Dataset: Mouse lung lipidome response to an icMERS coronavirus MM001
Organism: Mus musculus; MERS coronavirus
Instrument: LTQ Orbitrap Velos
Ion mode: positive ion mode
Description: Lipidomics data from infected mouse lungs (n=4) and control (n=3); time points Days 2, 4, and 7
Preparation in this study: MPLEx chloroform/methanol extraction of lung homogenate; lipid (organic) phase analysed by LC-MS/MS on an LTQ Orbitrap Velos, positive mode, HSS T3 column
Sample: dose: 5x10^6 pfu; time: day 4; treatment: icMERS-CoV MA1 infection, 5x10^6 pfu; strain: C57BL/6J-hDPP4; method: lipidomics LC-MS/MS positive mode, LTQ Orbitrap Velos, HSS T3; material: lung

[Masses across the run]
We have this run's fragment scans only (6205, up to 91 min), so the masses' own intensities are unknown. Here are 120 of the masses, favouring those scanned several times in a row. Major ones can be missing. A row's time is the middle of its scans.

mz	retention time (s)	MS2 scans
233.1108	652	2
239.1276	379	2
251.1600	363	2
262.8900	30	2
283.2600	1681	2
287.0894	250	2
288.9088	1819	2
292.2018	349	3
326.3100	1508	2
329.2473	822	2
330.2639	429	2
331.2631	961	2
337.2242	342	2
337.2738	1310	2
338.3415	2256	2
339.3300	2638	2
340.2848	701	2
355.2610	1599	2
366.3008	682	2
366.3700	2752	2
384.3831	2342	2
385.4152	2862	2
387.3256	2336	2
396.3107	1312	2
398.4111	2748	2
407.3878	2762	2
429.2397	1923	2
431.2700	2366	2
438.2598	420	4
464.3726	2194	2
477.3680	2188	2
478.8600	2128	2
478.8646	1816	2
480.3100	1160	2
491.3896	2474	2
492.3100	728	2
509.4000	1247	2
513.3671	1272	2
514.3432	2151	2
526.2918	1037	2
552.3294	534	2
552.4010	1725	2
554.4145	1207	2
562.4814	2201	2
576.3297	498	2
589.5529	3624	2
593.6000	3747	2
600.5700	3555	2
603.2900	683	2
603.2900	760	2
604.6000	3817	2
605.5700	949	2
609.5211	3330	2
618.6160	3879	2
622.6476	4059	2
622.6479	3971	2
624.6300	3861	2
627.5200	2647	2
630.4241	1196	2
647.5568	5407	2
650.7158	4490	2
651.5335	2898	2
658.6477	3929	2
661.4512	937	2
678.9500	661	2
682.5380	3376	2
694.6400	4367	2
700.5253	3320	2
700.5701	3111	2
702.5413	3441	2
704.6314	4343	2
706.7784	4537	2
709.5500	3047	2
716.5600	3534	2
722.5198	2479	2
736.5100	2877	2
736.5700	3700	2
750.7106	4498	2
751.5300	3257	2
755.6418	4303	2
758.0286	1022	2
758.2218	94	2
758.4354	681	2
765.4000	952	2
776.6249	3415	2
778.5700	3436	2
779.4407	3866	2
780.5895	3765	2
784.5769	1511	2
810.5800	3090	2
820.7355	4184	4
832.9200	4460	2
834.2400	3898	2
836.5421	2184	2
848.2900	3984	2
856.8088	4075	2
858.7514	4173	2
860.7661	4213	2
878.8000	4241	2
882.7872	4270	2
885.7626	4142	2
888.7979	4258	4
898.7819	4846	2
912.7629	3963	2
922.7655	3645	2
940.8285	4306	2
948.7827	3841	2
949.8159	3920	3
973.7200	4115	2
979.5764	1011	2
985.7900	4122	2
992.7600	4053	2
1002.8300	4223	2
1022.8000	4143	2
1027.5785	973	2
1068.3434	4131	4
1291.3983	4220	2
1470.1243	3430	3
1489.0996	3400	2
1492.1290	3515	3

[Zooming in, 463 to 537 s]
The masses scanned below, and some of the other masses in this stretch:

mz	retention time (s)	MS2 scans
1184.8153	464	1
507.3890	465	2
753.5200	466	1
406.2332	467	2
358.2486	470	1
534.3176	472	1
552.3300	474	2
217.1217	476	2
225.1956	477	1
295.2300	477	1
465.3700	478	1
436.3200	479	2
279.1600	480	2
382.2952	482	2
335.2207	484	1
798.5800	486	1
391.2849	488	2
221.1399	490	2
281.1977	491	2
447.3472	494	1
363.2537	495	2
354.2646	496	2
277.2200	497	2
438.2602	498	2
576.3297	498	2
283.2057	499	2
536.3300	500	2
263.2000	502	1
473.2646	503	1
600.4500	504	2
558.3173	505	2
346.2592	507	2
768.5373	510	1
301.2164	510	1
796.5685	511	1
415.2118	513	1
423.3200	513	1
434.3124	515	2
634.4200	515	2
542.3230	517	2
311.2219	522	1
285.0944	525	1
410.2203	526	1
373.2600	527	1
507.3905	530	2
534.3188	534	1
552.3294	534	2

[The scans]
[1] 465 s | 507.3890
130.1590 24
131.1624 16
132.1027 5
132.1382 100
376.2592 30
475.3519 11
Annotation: Tentative formulas, best first: C28H51N4O4+ 0.14. Low-mass fragments fit 132.1382 C7H18NO+, 130.1590 C8H20N+.

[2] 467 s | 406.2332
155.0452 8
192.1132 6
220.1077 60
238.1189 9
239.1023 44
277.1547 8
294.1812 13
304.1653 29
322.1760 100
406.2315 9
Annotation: Tentative formulas, best first: C21H32N3O5+ 0.16.

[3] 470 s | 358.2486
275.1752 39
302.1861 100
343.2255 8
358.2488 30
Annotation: Ion C21H32N3O2+, likely [M+H]+ of C21H31N3O2; structure open. Confidence 0.97.

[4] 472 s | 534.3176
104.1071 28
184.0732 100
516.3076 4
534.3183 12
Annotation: Fragments: 516.3076 C26H47NO7P+, 184.0732 C5H15NO4P+, 104.1071 C5H14NO+. Likely the lipid PC 18:2 (C26H48NO8P, [M+H]+). Confidence 0.87.

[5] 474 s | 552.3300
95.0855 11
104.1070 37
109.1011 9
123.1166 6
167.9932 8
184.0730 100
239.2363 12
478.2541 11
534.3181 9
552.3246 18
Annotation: Peaks explained: 184.0730 C5H15NO4P+, 104.1070 C5H14NO+. A weak lead: LPC 18:2;O2, C26H50NO9P, [M+H]+. Confidence 0.71.

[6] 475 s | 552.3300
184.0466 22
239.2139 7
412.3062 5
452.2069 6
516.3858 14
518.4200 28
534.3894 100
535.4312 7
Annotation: The ion is C26H51NO9P+. A better scan would help confirm this. Some main peaks are unassigned, so the spectrum may be mixed.

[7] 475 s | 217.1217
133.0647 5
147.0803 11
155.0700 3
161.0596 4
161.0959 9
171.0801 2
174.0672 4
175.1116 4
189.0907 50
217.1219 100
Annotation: The ion is C14H17O2+. Confidence 0.99.

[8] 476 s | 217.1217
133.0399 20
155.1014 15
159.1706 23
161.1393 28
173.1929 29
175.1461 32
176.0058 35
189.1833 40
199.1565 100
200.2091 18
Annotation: The ion is C14H17O2+. A better scan would help confirm this. Some main peaks are unassigned, so the spectrum may be mixed.

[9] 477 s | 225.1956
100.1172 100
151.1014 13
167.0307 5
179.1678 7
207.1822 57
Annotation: Ion formula probably C13H25N2O+. Some main peaks are unassigned, so the spectrum may be mixed.

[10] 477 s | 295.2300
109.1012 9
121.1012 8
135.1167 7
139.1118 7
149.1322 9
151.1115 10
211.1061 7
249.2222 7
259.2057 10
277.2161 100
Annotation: No confident match or formula.

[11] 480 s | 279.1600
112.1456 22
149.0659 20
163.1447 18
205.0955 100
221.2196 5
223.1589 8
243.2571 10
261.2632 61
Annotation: Ion formula probably C16H23O4+. A better scan would help confirm this. Some main peaks are unassigned, so the spectrum may be mixed.

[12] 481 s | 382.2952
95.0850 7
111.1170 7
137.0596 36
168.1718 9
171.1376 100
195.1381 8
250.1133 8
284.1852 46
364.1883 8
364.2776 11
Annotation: Assigned product ions: 284.1852 C15H26NO4+, 195.1381 C12H19O2+, 171.1376 C10H19O2+, 137.0596 C8H9O2+, 111.1170 C8H15+, 95.0850 C7H11+. Ion formula probably C22H40NO4+. Confidence 0.74.

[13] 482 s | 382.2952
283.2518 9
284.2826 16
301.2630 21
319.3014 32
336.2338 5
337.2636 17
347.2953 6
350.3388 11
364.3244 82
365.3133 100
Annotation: Ion formula probably C22H40NO4+. A better scan would help confirm this. Some main peaks are unassigned, so the spectrum may be mixed.

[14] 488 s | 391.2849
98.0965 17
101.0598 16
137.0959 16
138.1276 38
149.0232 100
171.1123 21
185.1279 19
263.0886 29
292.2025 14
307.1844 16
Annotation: Fragments: 149.0232 C8H5O3+, 137.0959 C9H13O+, 101.0598 C5H9O2+. Ion formula probably C24H39O4+.

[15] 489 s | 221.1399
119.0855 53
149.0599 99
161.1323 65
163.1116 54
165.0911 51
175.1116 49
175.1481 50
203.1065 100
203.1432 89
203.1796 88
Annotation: Low-mass fragments fit 161.1323 C12H17+.

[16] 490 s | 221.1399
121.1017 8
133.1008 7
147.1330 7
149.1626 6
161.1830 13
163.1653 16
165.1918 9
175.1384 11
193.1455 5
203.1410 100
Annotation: Unassigned.

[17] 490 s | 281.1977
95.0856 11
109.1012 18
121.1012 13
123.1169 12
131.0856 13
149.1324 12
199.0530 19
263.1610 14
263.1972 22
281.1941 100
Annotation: Low-mass fragments fit 149.1324 C11H17+, 131.0856 C10H11+, 123.1169 C9H15+, 121.1012 C9H13+, 109.1012 C8H13+.

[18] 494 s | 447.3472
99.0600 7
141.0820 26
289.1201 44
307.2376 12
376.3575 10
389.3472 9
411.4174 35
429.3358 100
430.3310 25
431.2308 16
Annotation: Ion formula probably C28H47O4+. Some main peaks are unassigned, so the spectrum may be mixed.

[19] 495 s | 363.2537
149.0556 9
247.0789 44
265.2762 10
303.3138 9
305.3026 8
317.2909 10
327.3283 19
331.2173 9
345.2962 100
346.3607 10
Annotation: The ion is C22H35O4+. A better scan would help confirm this. Some main peaks are unassigned, so the spectrum may be mixed.

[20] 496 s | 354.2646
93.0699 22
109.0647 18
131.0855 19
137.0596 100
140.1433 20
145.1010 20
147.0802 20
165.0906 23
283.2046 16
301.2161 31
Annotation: Fragment formulas: 301.2161 C20H29O2+, 165.0906 C10H13O2+, 137.0596 C8H9O2+, 93.0699 C7H9+. Ion formula probably C20H36NO4+. Confidence 0.67.

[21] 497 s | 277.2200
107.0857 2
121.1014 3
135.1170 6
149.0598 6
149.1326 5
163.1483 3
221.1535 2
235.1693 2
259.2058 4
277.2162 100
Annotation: Unassigned.

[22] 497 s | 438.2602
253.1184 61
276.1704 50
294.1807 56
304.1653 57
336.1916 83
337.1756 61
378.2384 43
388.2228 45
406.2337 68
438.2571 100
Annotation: Ion C22H36N3O6+, likely [M+H]+ of C22H35N3O6; structure open. Confidence 0.88.

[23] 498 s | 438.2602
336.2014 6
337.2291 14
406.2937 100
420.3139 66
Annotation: Ion formula probably C22H36N3O6+. A better scan would help confirm this. Some main peaks are unassigned, so the spectrum may be mixed.

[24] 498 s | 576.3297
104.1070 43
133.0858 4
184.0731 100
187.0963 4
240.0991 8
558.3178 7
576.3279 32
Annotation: Ion C28H51NO9P+, likely [M+H]+ of C28H50NO9P; structure open. Confidence 0.93.

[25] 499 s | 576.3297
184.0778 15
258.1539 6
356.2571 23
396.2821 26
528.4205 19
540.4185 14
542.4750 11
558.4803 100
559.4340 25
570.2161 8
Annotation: The ion is C28H51NO9P+. A better scan would help confirm this. Some main peaks are unassigned, so the spectrum may be mixed.

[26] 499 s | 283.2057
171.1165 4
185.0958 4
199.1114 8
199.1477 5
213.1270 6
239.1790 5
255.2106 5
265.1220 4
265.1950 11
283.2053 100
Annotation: Ion formula probably C20H27O+. Confidence 0.80.

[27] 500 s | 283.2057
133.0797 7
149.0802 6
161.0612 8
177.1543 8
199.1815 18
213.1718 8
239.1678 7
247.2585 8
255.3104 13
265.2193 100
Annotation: Ion formula probably C20H27O+. A better scan would help confirm this. Some main peaks are unassigned, so the spectrum may be mixed.

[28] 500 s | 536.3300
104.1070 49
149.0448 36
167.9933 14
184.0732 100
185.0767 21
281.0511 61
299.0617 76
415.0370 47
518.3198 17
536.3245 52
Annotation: Mass differences fit H2O to 518.3198. Low-mass fragments fit 104.1070 C5H14NO+.

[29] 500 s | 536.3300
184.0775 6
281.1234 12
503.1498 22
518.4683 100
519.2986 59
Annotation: The ion is C26H51NO8P+. A better scan would help confirm this. Some main peaks are unassigned, so the spectrum may be mixed.

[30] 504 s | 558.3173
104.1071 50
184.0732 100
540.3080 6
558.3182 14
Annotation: A weak lead: LPC 20:5;O, C28H48NO8P, [M+H]+. Confidence 0.66.

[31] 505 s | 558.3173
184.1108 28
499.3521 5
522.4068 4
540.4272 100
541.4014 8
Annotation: The ion is C28H49NO8P+. A better scan would help confirm this. Some main peaks are unassigned, so the spectrum may be mixed.

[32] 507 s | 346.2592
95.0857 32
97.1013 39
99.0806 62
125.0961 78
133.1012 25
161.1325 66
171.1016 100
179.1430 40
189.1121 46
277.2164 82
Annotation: Assigned product ions: 189.1121 C9H17O4+, 179.1430 C12H19O+, 171.1016 C9H15O3+, 161.1325 C12H17+, 125.0961 C8H13O+, 99.0806 C6H11O+. Ion formula probably C18H36NO5+. Confidence 0.70.

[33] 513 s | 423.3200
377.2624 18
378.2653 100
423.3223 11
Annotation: Tentative formulas, best first: C24H43N2O4+ 0.81. Top candidate: [M+H]+ of C24H42N2O4.

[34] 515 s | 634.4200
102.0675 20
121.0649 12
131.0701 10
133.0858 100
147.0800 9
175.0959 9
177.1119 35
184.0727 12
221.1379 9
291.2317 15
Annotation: Tentative formulas, best first: C36H61NO6P+ 0.24.

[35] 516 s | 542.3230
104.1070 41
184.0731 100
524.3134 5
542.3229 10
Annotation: [M+H]+ of LPC 20:5, C28H48NO7P (rule-based lipid annotation).

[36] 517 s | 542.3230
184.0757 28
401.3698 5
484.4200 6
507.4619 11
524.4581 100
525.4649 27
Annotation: Ion formula probably C28H49NO7P+. Some main peaks are unassigned, so the spectrum may be mixed.

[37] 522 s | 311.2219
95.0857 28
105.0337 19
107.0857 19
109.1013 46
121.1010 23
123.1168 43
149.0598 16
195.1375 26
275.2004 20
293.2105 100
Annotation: The ion is C18H31O4+. Confidence 0.97.

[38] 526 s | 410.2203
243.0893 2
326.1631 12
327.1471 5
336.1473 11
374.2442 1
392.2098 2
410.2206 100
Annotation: Ion formula probably C21H33ClN3O3+. Confidence 0.57.

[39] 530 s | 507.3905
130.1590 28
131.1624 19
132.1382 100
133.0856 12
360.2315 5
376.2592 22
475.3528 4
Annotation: Low-mass fragments fit 132.1382 C7H18NO+, 130.1590 C8H20N+.

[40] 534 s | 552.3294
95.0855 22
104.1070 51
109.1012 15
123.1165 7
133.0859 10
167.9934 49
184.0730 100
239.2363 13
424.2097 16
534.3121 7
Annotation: Ion C26H51NO9P+, likely [M+H]+ of C26H50NO9P; structure open. Confidence 0.81. Class: Glycerophospholipids.

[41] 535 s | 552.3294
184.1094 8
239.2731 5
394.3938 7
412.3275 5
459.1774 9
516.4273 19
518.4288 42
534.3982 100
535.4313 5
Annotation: Ion formula probably C26H51NO9P+. A better scan would help confirm this. Some main peaks are unassigned, so the spectrum may be mixed.

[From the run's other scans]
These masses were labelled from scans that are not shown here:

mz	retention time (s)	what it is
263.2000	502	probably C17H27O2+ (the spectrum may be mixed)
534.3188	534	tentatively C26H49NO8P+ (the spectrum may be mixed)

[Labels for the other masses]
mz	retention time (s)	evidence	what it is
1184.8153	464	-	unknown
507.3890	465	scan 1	unknown
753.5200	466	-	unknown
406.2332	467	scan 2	unknown
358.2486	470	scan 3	probably C21H31N3O2 [M+H]+
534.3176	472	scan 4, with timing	likely PC 18:2, C26H48NO8P [M+H]+, though it may just be [M+H-H2O]+ of the molecule that gives 552.3300 (tentatively LPC 18:2;O2)
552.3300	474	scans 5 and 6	tentatively LPC 18:2;O2, C26H50NO9P [M+H]+
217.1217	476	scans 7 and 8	C14H17O2+
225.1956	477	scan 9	tentatively C13H25N2O+ (the spectrum may be mixed)
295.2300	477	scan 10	unknown
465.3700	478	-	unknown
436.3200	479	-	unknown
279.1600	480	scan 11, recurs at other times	tentatively C16H23O4+ (the spectrum may be mixed) (perhaps background, or a peak's tail)
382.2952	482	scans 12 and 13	tentatively C22H40NO4+
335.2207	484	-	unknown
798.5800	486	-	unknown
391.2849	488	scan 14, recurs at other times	tentatively C24H39O4+ (perhaps background, or a peak's tail)
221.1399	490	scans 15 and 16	unknown
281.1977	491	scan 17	unknown
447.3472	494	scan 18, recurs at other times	tentatively C28H47O4+ (the spectrum may be mixed) (perhaps background, or a peak's tail)
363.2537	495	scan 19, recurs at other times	probably C22H35O4+ (the spectrum may be mixed) (perhaps background, or a peak's tail)
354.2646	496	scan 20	tentatively C20H36NO4+
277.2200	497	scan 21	unknown
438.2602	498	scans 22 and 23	probably C22H35N3O6 [M+H]+
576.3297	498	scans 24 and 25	probably C28H50NO9P [M+H]+
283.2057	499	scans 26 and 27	tentatively C20H27O+
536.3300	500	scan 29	probably C26H51NO8P+ (the spectrum may be mixed)
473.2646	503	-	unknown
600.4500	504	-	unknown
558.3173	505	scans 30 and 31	tentatively LPC 20:5;O, C28H48NO8P [M+H]+
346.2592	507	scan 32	tentatively C18H36NO5+
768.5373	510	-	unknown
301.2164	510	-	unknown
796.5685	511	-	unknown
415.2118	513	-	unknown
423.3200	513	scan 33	unknown
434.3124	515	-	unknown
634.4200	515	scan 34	unknown
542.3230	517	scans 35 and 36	LPC 20:5, C28H48NO7P [M+H]+
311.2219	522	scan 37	C18H31O4+
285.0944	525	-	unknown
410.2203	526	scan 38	tentatively C21H33ClN3O3+
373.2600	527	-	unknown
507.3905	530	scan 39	unknown
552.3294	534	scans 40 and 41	probably C26H50NO9P [M+H]+